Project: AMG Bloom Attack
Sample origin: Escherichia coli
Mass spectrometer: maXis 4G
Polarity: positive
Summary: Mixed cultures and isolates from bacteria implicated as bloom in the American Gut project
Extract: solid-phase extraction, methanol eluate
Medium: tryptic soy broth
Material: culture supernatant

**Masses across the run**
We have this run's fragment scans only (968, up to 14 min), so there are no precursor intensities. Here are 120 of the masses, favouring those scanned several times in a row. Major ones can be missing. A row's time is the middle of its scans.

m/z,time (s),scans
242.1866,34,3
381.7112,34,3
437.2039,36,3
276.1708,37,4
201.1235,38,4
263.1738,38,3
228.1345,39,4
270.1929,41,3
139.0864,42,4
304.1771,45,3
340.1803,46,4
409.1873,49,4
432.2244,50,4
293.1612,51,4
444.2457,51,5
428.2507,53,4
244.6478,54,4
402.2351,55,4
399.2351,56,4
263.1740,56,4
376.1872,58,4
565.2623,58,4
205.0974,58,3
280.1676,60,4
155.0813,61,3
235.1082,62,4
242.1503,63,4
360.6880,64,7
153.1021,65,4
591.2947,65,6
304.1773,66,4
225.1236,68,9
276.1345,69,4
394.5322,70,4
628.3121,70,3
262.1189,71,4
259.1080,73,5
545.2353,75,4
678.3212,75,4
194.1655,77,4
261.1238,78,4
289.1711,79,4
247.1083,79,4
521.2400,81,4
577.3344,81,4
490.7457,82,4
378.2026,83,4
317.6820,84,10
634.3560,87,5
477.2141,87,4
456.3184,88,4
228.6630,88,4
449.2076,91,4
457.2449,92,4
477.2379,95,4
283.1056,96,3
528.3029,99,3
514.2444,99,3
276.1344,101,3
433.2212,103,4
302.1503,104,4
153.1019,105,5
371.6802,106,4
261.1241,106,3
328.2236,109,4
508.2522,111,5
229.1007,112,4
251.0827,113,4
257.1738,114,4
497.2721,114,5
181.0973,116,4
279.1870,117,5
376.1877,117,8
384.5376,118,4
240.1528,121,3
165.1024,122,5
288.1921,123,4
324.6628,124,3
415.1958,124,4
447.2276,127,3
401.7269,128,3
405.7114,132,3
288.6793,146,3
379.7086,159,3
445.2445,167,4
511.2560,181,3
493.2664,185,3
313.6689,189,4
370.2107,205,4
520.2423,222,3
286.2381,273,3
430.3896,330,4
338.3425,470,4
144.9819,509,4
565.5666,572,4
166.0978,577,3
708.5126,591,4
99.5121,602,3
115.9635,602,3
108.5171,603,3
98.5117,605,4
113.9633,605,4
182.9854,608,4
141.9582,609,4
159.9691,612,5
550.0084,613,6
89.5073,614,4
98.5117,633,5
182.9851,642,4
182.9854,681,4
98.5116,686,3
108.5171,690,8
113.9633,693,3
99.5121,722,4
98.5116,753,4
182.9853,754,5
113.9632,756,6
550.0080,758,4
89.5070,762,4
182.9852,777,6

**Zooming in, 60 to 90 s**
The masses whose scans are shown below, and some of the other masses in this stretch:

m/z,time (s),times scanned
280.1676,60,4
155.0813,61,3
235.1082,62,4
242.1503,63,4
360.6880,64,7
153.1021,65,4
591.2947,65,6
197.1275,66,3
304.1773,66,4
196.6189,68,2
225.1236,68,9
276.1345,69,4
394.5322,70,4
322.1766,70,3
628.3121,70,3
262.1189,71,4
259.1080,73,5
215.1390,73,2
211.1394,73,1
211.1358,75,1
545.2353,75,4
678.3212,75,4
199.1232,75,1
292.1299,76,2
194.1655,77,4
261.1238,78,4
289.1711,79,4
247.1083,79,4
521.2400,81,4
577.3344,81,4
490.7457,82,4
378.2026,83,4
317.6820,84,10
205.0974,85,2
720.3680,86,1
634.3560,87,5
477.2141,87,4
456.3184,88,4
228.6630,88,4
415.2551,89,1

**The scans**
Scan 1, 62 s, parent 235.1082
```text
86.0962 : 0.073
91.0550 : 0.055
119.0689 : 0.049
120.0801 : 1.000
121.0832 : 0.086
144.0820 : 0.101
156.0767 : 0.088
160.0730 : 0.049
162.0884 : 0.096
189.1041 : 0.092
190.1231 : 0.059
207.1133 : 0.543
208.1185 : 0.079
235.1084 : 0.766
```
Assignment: Likely CYCLO(-PHE-SER), O=C1NC(Cc2ccccc2)C(=O)NC1CO or a close isomer (C12H14N2O3, [M+H]+). (p = 0.71). Likely class: Carboxylic acids and derivatives.
Assigned peaks: 91.0550 C7H7+; 119.0689 C5H11O3+; 120.0801 C8H10N+; 144.0820 C10H10N+ loss of C2H5NO3; 207.1133 C11H15N2O2+ loss of CO; 235.1084 C12H15N2O3+ (precursor)

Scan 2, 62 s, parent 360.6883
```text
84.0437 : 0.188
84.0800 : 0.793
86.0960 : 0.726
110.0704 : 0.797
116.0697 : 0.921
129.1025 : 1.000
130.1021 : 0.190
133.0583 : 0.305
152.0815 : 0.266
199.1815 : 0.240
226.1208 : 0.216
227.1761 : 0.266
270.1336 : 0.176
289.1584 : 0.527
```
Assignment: Fragments with one fitting formula: 116.0697 C5H10NO2+, 86.0960 C5H12N+, 84.0800 C5H10N+. Possible markers: 86.0960 (leucine or isoleucine immonium), 84.0800 (lysine or pipecolate immonium). Formula: undetermined. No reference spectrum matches.

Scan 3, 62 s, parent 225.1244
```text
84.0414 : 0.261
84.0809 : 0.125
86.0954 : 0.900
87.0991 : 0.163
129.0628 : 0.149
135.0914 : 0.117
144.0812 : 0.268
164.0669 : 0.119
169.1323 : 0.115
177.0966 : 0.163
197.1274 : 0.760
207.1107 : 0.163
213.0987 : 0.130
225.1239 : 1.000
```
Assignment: Composition C11H17N2O3+; not identified further. A better scan would help confirm this. (p = 0.96).
Assigned peaks: 84.0809 C5H10N+; 86.0954 C5H12N+; 135.0914 C8H11N2+ loss of C3H6O3; 144.0812 C10H10N+; 169.1323 C9H17N2O+ loss of C2O2; 197.1274 C10H17N2O2+ loss of CO; 207.1107 C11H15N2O2+ loss of H2O; 225.1239 C11H17N2O3+ (precursor)
Candidates for C11H18N2O4 [M+H-H2O]+, with the chance of each: Pyroglutamylleucine, CC(C)CC(NC(=O)C1CCC(=O)N1)C(=O)O (0.15); CC(C)CC1NC(=O)C(CCC(=O)O)NC1=O (0.05); 3-(5-butan-2-yl-3,6-dioxopiperazin-2-yl)propanoic acid, CCC(C)C1NC(=O)C(CCC(=O)O)NC1=O (0.04); none of these (0.76)

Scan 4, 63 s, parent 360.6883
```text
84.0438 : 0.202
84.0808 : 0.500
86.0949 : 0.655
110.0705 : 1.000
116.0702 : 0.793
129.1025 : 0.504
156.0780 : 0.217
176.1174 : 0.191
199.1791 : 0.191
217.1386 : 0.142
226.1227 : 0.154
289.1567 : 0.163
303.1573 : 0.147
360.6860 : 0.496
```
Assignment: Fragments with one fitting formula: 116.0702 C5H10NO2+, 86.0949 C5H12N+, 84.0808 C5H10N+. Possible markers: 86.0949 (leucine or isoleucine immonium), 84.0808 (lysine or pipecolate immonium). Formula: undetermined. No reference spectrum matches.

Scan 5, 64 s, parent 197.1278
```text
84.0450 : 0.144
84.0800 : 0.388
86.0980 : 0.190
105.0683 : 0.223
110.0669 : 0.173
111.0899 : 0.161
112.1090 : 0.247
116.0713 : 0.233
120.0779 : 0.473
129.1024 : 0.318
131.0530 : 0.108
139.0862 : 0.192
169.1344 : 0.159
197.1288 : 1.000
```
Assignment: Ion formula probably C10H17N2O2+. A better scan would help confirm this. (p = 0.81).
Assigned peaks: 84.0450 C4H6NO+; 84.0800 C5H10N+; 105.0683 C8H9+ loss of C2H8N2O2; 111.0899 C6H11N2+ loss of C4H6O2; 116.0713 C5H10NO2+ loss of C5H7N; 129.1024 C6H13N2O+ loss of C4H4O; 139.0862 C7H11N2O+ loss of C3H6O; 169.1344 C9H17N2O+ loss of CO; 197.1288 C10H17N2O2+ (precursor)

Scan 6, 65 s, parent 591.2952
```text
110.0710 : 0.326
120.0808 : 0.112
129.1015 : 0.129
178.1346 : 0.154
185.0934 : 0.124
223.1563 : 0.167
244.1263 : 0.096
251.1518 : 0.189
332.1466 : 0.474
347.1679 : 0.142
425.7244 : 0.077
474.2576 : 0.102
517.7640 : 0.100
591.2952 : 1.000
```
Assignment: Fragments with one fitting formula: 120.0808 C8H10N+. Possible markers: 120.0808 (phenylalanine immonium). Formula: undetermined. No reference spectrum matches.

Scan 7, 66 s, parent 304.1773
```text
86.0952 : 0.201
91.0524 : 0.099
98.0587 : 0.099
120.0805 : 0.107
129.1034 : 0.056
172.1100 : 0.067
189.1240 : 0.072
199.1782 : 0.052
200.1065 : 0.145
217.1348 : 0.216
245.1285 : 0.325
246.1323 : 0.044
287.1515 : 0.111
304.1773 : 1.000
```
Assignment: Likely N=C(N)NCCCC1NC(=O)C(Cc2ccccc2)NC1=O or a close isomer (C15H21N5O2, [M+H]+). (p = 0.73). Likely class: Carboxylic acids and derivatives.
Assigned peaks: 86.0952 C5H12N+; 91.0524 C7H7+; 120.0805 C8H10N+; 129.1034 C6H13N2O+; 172.1100 C12H14N+; 200.1065 C13H14NO+; 217.1348 C13H17N2O+ loss of C2H5N3O; 245.1285 C14H17N2O2+ loss of CH5N3; 287.1515 C15H19N4O2+ loss of NH3; 304.1773 C15H22N5O2+ (precursor)

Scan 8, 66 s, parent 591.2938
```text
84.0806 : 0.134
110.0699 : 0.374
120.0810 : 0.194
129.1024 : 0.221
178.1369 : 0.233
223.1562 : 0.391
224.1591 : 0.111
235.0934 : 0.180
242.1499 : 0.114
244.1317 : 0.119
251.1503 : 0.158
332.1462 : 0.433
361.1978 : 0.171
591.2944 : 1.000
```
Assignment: Fragments with one fitting formula: 120.0810 C8H10N+, 84.0806 C5H10N+. Possible markers: 120.0810 (phenylalanine immonium), 84.0806 (lysine or pipecolate immonium). Formula: undetermined. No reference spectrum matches.

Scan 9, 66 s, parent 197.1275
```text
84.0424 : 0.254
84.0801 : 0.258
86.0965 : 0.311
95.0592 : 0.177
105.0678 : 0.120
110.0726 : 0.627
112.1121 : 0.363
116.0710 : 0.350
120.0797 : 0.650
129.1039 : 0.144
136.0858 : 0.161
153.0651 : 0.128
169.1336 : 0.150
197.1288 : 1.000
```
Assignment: Ion C10H17N2O2+, likely [M+H]+ of C10H16N2O2; structure open. A better scan would help confirm this. (p = 0.73).
Assigned peaks: 84.0801 C5H10N+; 86.0965 C5H12N+; 95.0592 C5H7N2+; 112.1121 C7H14N+ loss of C3H3NO2; 116.0710 C5H10NO2+ loss of C5H7N; 120.0797 C8H10N+ loss of C2H7NO2; 153.0651 C7H9N2O2+ loss of C3H8; 169.1336 C9H17N2O+ loss of CO; 197.1288 C10H17N2O2+ (precursor)

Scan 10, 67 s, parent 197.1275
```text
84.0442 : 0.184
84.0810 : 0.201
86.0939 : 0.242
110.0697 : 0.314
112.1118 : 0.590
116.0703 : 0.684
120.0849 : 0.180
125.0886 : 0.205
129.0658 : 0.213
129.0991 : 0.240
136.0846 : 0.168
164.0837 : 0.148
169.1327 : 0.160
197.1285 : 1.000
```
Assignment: Tentatively Fasoracetam, O=C1CCC(C(=O)N2CCCCC2)N1 (C10H16N2O2, [M+H]+). A better scan would help confirm this. (p = 0.53).
Assigned peaks: 84.0442 C4H6NO+; 84.0810 C5H10N+; 112.1118 C7H14N+ loss of C3H3NO2; 116.0703 C5H10NO2+ loss of C5H7N; 129.0658 C5H9N2O2+ loss of C5H8; 169.1327 C9H17N2O+ loss of CO; 197.1285 C10H17N2O2+ (precursor)
Candidates for C10H16N2O2 [M+H]+, with the chance of each: Fasoracetam, O=C1CCC(C(=O)N2CCCCC2)N1 (0.53); none of these (0.47)

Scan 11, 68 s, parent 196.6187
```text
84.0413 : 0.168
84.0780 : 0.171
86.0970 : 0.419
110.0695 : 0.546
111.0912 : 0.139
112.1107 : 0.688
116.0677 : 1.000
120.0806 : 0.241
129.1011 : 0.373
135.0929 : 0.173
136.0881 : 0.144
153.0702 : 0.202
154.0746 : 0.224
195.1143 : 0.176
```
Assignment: Formula: undetermined. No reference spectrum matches.

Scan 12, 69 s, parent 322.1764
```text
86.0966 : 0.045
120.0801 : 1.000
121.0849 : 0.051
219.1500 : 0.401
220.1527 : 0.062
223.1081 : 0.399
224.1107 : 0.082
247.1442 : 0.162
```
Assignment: Likely Val-Phe-Gly, CC(C)C(N)C(=O)NC(Cc1ccccc1)C(=O)NCC(=O)O or a close isomer (C16H23N3O4, [M+H]+). (p = 0.78). Likely class: Polypeptides.
Assigned peaks: 86.0966 C5H12N+; 120.0801 C8H10N+; 219.1500 C13H19N2O+; 223.1081 C11H15N2O3+ loss of C5H9NO; 247.1442 C14H19N2O2+ loss of C2H5NO2

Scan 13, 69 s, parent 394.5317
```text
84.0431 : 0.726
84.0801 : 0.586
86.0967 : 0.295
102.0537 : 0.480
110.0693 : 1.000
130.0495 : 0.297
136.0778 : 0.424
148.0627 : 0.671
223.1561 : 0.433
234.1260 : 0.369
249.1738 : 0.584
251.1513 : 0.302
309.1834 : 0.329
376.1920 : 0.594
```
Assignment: Fragments with one fitting formula: 102.0537 C4H8NO2+, 86.0967 C5H12N+, 84.0801 C5H10N+. Possible markers: 86.0967 (leucine or isoleucine immonium), 84.0801 (lysine or pipecolate immonium). Formula: undetermined. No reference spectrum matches.

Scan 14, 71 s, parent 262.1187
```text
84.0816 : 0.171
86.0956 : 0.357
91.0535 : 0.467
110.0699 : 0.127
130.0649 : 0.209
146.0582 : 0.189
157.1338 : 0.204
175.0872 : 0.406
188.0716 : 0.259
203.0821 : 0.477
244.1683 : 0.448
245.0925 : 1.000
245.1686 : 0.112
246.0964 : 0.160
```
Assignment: Tentatively Glycyl-tryptophan, NCC(=O)NC(Cc1c[nH]c2ccccc12)C(=O)O or a related isomer (C13H15N3O3, [M+H]+). (p = 0.50).
Assigned peaks: 84.0816 C5H10N+; 86.0956 C5H12N+; 91.0535 C7H7+; 110.0699 C5H8N3+; 130.0649 C9H8N+; 146.0582 C9H8NO+; 175.0872 C10H11N2O+ loss of C3H5NO2; 188.0716 C11H10NO2+ loss of C2H6N2O; 203.0821 C11H11N2O2+ loss of C2H5NO; 245.0925 C13H13N2O3+ loss of NH3
Candidates for C13H15N3O3 [M+H]+, with the chance of each: Glycyl-tryptophan, NCC(=O)NC(Cc1c[nH]c2ccccc12)C(=O)O (0.25); Trp-gly, NC(Cc1c[nH]c2ccccc12)C(=O)NCC(=O)O (0.06); none of these (0.69)

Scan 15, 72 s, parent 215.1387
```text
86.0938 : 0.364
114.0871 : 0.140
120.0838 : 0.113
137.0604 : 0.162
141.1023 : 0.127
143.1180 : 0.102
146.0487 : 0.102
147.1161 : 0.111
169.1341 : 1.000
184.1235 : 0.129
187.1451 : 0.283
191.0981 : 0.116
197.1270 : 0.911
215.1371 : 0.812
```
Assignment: Ion C10H19N2O3+, likely [M+H]+ of C10H18N2O3; structure open. (p = 0.71).
Assigned peaks: 137.0604 C8H9O2+; 141.1023 C7H13N2O+ loss of C3H6O2; 143.1180 C7H15N2O+ loss of C3H4O2; 169.1341 C9H17N2O+ loss of CH2O2; 187.1451 C9H19N2O2+ loss of CO; 197.1270 C10H17N2O2+ loss of H2O; 215.1371 C10H19N2O3+ (precursor)
Candidates for C10H18N2O3 [M+H]+, with the chance of each: CC(C)CC1NC(=O)C(C(C)O)NC1=O (0.23); 3-butan-2-yl-6-(1-hydroxyethyl)piperazine-2,5-dione, CCC(C)C1NC(=O)C(C(C)O)NC1=O (in silico) (0.08); none of these (0.69)

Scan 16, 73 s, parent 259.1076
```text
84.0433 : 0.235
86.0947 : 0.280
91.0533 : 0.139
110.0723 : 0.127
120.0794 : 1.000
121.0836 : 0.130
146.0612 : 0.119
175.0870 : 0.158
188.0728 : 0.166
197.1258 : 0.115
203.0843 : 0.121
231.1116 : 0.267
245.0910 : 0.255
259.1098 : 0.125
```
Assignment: Ion formula probably C14H15N2O3+. (p = 0.64).
Assigned peaks: 84.0433 C4H6NO+; 91.0533 C7H7+; 120.0794 C8H10N+; 146.0612 C9H8NO+; 175.0870 C10H11N2O+ loss of C4H4O2; 231.1116 C13H15N2O2+ loss of CO; 245.0910 C13H13N2O3+ loss of CH2; 259.1098 C14H15N2O3+ (precursor)

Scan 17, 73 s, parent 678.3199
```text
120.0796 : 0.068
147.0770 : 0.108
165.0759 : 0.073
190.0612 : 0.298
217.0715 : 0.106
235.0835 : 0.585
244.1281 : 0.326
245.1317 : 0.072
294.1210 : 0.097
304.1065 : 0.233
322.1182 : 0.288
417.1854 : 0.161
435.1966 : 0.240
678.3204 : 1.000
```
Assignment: Ion formula probably C29H44N9O10+. (p = 0.84).
Assigned peaks: 120.0796 C8H10N+; 147.0770 C5H11N2O3+; 190.0612 C9H8N3O2+; 678.3204 C29H44N9O10+ (precursor)

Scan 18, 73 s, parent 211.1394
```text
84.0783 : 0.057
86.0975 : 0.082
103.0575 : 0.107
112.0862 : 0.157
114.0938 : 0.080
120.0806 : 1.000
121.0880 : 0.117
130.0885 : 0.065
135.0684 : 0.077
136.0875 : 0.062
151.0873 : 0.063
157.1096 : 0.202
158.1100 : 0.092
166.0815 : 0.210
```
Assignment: Losses from the precursor: C2H7N to 166.0815. Formula: undetermined. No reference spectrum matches.

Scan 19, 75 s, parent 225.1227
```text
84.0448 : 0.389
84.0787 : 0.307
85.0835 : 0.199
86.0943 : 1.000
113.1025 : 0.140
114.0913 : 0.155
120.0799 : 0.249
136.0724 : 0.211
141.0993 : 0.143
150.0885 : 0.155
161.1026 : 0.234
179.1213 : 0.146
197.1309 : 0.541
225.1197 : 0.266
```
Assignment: Composition C11H17N2O3+; not identified further. A better scan would help confirm this.

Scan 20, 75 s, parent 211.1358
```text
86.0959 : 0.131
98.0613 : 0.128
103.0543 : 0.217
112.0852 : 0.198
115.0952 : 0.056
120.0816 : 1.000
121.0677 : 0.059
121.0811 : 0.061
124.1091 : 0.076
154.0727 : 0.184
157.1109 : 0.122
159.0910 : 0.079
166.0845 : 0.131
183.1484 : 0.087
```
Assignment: Formula: undetermined. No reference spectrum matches.

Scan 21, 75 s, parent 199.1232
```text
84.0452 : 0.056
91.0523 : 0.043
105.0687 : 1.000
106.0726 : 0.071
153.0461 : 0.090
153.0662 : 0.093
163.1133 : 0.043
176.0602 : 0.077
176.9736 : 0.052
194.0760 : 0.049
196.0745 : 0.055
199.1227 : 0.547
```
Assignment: Ion C13H15N2+, likely [M+H]+ of C13H14N2; structure open. (p = 0.72).
Assigned peaks: 91.0523 C7H7+; 105.0687 C8H9+ loss of C5H6N2; 199.1227 C13H15N2+ (precursor)

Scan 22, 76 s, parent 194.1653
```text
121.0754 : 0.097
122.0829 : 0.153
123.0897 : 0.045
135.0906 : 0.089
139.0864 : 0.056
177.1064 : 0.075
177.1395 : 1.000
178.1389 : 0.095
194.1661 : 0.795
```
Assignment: Ion C11H20N3+, likely [M+H]+ of C11H19N3; structure open. (p = 0.87). Likely class: Diazines.
Assigned peaks: 121.0754 C7H9N2+ loss of C4H11N; 123.0897 C7H11N2+ loss of C4H9N; 135.0906 C8H11N2+ loss of C3H9N; 177.1395 C11H17N2+ loss of NH3; 194.1661 C11H20N3+ (precursor)

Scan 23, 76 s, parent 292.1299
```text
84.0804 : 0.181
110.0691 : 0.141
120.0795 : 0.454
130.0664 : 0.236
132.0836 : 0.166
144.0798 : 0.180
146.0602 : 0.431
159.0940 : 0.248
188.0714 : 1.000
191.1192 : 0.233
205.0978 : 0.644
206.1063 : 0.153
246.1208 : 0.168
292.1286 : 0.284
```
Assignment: Likely NC(CO)C(=O)NC(Cc1c[nH]c2ccccc12)C(=O)O or a close isomer (C14H17N3O4, [M+H]+). (p = 0.71). Likely class: Carboxylic acids and derivatives.
Assigned peaks: 84.0804 C5H10N+; 120.0795 C8H10N+; 130.0664 C9H8N+; 144.0798 C10H10N+; 146.0602 C9H8NO+; 188.0714 C11H10NO2+; 191.1192 C11H15N2O+; 205.0978 C11H13N2O2+ loss of C3H5NO2; 246.1208 C13H16N3O2+ loss of CH2O2; 292.1286 C14H18N3O4+ (precursor)

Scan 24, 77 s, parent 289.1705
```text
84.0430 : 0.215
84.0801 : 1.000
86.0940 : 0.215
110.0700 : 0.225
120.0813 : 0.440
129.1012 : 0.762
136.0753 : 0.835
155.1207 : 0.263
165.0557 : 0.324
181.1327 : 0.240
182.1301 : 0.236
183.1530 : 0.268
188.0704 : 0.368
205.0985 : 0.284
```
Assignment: Fragments with one fitting formula: 120.0813 C8H10N+, 84.0801 C5H10N+. Possible markers: 120.0813 (phenylalanine immonium), 84.0801 (lysine or pipecolate immonium). Formula: undetermined. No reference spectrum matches.

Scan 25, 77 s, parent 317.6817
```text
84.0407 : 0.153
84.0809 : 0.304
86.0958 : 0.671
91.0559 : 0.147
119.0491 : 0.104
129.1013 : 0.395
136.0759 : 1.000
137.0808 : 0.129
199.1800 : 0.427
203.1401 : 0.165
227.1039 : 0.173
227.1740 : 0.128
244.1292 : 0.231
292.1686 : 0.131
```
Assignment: Fragments with one fitting formula: 86.0958 C5H12N+, 84.0809 C5H10N+. Possible markers: 86.0958 (leucine or isoleucine immonium), 84.0809 (lysine or pipecolate immonium). Formula: undetermined. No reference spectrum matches.

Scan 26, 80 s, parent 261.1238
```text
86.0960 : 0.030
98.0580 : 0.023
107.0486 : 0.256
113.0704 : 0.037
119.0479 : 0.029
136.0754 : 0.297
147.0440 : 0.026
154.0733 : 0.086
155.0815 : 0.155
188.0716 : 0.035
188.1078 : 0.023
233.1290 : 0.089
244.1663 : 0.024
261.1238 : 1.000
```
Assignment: [M+H]+ of C14H16N2O3. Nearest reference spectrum cyclo(tyrosyl-prolyl), O=C1C(Cc2ccc(O)cc2)N=C(O)C2CCCN12; the fit is partial, so an isomer is as likely. Class: Organic acids and derivatives > Carboxylic acids and derivatives.
Assigned peaks: 107.0486 C7H7O+; 113.0704 C5H9N2O+; 119.0479 C8H7O+; 136.0754 C8H10NO+; 147.0440 C9H7O2+; 155.0815 C7H11N2O2+; 188.1078 C12H14NO+ loss of C2H3NO2; 233.1290 C13H17N2O2+ loss of CO; 261.1238 C14H17N2O3+ (precursor)

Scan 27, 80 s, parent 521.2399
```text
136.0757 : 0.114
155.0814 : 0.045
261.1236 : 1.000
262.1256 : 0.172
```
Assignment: Comes out with scan 26, and the two masses fit one molecule, C14H16N2O3, as [M+H]+ there and [2M+H]+ here. So this ion is probably C28H33N4O6+.
Assigned peaks: 136.0757 C8H10NO+; 155.0814 C7H11N2O2+; 261.1236 C14H17N2O3+

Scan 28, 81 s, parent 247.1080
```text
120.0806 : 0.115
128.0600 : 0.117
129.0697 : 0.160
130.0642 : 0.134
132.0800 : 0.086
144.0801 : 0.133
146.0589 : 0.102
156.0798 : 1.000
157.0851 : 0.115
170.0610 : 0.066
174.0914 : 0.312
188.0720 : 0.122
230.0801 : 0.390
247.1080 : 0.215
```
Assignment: Ion C13H15N2O3+, likely [M+H]+ of C13H14N2O3; structure open. (p = 0.92).
Assigned peaks: 120.0806 C8H10N+; 129.0697 C10H9+; 130.0642 C9H8N+; 132.0800 C9H10N+; 144.0801 C10H10N+; 146.0589 C9H8NO+; 156.0798 C11H10N+ loss of C2H5NO3; 170.0610 C11H8NO+ loss of C2H7NO2; 174.0914 C11H12NO+ loss of C2H3NO2; 188.0720 C11H10NO2+ loss of C2H5NO; 230.0801 C13H12NO3+ loss of NH3; 247.1080 C13H15N2O3+ (precursor)
Candidates for C13H14N2O3 [M+H]+, with the chance of each: O=C(O)C1Cc2c([nH]c3ccccc23)C(CO)N1 (0.43); 2-amino-5-(1H-indol-3-yl)-4-oxopentanoic acid, NC(CC(=O)Cc1c[nH]c2ccccc12)C(=O)O (0.04); none of these (0.53)

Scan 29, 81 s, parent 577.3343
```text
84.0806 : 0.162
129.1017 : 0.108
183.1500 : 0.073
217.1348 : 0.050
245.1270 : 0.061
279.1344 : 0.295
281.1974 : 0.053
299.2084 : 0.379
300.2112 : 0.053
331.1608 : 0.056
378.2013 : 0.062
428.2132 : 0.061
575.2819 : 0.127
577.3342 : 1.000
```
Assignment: Ion C28H45N6O7+, likely [M+H]+ of C28H44N6O7; structure open. (p = 0.80).
Assigned peaks: 84.0806 C5H10N+; 129.1017 C6H13N2O+; 183.1500 C10H19N2O+; 217.1348 C13H17N2O+; 245.1270 C14H17N2O2+; 331.1608 C13H23N4O6+; 577.3342 C28H45N6O7+ (precursor)

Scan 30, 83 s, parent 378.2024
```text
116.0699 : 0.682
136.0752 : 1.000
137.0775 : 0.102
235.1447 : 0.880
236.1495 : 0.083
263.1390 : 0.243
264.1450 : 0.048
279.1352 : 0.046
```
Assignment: Ion C19H28N3O5+, likely [M+H]+ of C19H27N3O5; structure open. (p = 0.96). Likely class: Carboxylic acids and derivatives.
Assigned peaks: 116.0699 C5H10NO2+; 136.0752 C8H10NO+; 235.1447 C13H19N2O2+; 263.1390 C14H19N2O3+; 279.1352 C14H19N2O4+ loss of C5H9NO
Candidates for C19H27N3O5 [M+H]+, with the chance of each: Val-Tyr-Pro, CC(C)C(N)C(=O)NC(Cc1ccc(O)cc1)C(=O)N1CCCC1C(=O)O (0.27); Tyr-Val-Pro, CC(C)C(NC(=O)C(N)Cc1ccc(O)cc1)C(=O)N1CCCC1C(=O)O (0.20); none of these (0.53)

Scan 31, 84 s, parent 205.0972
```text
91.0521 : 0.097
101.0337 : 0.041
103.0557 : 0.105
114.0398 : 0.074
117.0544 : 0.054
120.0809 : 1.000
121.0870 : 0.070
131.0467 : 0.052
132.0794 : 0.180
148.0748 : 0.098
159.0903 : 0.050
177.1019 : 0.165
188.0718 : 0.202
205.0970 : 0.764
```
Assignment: Tentatively O=C1CNC(=O)C(Cc2ccccc2)N1 or a related isomer (C11H12N2O2, [M+H]+). (p = 0.54). Likely class: Carboxylic acids and derivatives.
Assigned peaks: 101.0337 C3H5N2O2+; 120.0809 C8H10N+ loss of C3H3NO2; 132.0794 C9H10N+ loss of C2H3NO2; 148.0748 C9H10NO+ loss of C2H3NO; 159.0903 C10H11N2+ loss of CH2O2; 177.1019 C10H13N2O+ loss of CO; 188.0718 C11H10NO2+ loss of NH3; 205.0970 C11H13N2O2+ (precursor)

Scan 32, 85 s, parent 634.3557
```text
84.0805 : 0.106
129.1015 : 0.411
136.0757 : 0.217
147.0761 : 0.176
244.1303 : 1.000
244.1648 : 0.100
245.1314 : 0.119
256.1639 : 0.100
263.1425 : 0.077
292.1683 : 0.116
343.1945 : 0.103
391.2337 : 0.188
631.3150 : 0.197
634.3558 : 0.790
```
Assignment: Ion C30H48N7O8+, likely [M+H]+ of C30H47N7O8; structure open. (p = 0.95). Likely class: Carboxylic acids and derivatives.
Assigned peaks: 84.0805 C5H10N+; 129.1015 C6H13N2O+; 136.0757 C8H10NO+; 147.0761 C5H11N2O3+; 244.1648 C11H22N3O3+; 256.1639 C12H22N3O3+; 263.1425 C19H19O+; 292.1683 C20H22NO+; 634.3558 C30H48N7O8+ (precursor)
Candidates for C30H47N7O8 [M+H]+, with the chance of each: CC(C)C(NC(=O)C(CCCCN)NC(=O)C(N)Cc1ccc(O)cc1)C(=O)N1CCCC1C(=O)NC(CCC(N)=O)C(=O)O (in silico) (0.21); CC(C)C(NC(=O)C(Cc1ccc(O)cc1)NC(=O)C(N)CCCCN)C(=O)N1CCCC1C(=O)NC(CCC(N)=O)C(=O)O (in silico) (0.04); none of these (0.75)

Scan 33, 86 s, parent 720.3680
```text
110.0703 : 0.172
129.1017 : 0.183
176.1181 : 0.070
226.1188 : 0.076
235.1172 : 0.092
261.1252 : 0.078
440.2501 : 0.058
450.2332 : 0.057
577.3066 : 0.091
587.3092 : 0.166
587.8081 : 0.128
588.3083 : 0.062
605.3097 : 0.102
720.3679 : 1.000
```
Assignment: Ion C32H50N9O10+, likely [M+H]+ of C32H49N9O10; structure open. A better scan would help confirm this. (p = 0.79).
Assigned peaks: 110.0703 C5H8N3+; 129.1017 C6H13N2O+; 176.1181 C10H14N3+; 226.1188 C10H16N3O3+; 720.3679 C32H50N9O10+ (precursor)

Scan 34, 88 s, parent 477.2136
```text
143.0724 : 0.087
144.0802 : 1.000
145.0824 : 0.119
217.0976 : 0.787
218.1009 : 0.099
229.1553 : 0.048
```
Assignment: Ion formula probably C26H29N4O5+. (p = 0.67).
Assigned peaks: 144.0802 C10H10N+; 217.0976 C12H13N2O2+; 229.1553 C11H21N2O3+

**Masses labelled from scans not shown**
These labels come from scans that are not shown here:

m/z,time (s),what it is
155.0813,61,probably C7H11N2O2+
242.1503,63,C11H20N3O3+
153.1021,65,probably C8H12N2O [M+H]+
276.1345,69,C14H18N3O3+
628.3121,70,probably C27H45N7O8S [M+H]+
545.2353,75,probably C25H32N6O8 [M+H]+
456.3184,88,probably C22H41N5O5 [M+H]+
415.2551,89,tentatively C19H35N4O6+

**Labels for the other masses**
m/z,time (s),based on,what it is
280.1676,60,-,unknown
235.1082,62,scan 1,"likely CYCLO(-PHE-SER) or an isomer, C12H14N2O3 [M+H]+"
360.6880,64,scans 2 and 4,unknown
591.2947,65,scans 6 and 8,unknown
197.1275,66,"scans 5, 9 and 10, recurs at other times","tentatively Fasoracetam, C10H16N2O2 [M+H]+ (perhaps background, or a peak's tail)"
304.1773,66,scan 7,"likely N=C(N)NCCCC1NC(=O)C(Cc2ccccc2)NC1=O or an isomer, C15H21N5O2 [M+H]+"
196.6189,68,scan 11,unknown
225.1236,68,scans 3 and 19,probably C11H17N2O3+
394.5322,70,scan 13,unknown
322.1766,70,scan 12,"likely Val-Phe-Gly or an isomer, C16H23N3O4 [M+H]+"
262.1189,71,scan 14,"tentatively Glycyl-tryptophan or an isomer, C13H15N3O3 [M+H]+"
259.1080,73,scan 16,tentatively C14H15N2O3+
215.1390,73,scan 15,probably C10H18N2O3 [M+H]+
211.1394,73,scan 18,unknown
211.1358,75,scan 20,unknown
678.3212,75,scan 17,tentatively C29H44N9O10+
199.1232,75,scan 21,probably C13H14N2 [M+H]+
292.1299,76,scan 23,"likely NC(CO)C(=O)NC(Cc1c[nH]c2ccccc12)C(=O)O or an isomer, C14H17N3O4 [M+H]+"
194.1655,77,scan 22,probably C11H19N3 [M+H]+
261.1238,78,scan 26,"tentatively cyclo(tyrosyl-prolyl) or an isomer, C14H16N2O3 [M+H]+"
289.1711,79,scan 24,unknown
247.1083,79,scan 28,probably C13H14N2O3 [M+H]+
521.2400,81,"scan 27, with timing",probably [2M+H]+ of the molecule that gives 261.1238 (tentatively cyclo(tyrosyl-prolyl) or an isomer)
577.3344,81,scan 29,probably C28H44N6O7 [M+H]+
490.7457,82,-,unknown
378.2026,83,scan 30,probably C19H27N3O5 [M+H]+
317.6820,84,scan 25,unknown
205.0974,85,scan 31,"tentatively O=C1CNC(=O)C(Cc2ccccc2)N1 or an isomer, C11H12N2O2 [M+H]+"
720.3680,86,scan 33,probably C32H49N9O10 [M+H]+
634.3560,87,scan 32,probably C30H47N7O8 [M+H]+
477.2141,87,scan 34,tentatively C26H29N4O5+
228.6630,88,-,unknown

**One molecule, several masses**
- At 78 s, 2 masses probably come from one molecule, tentatively cyclo(tyrosyl-prolyl) or an isomer (C14H16N2O3): 261.1238 [M+H]+ and 521.2400 [2M+H]+.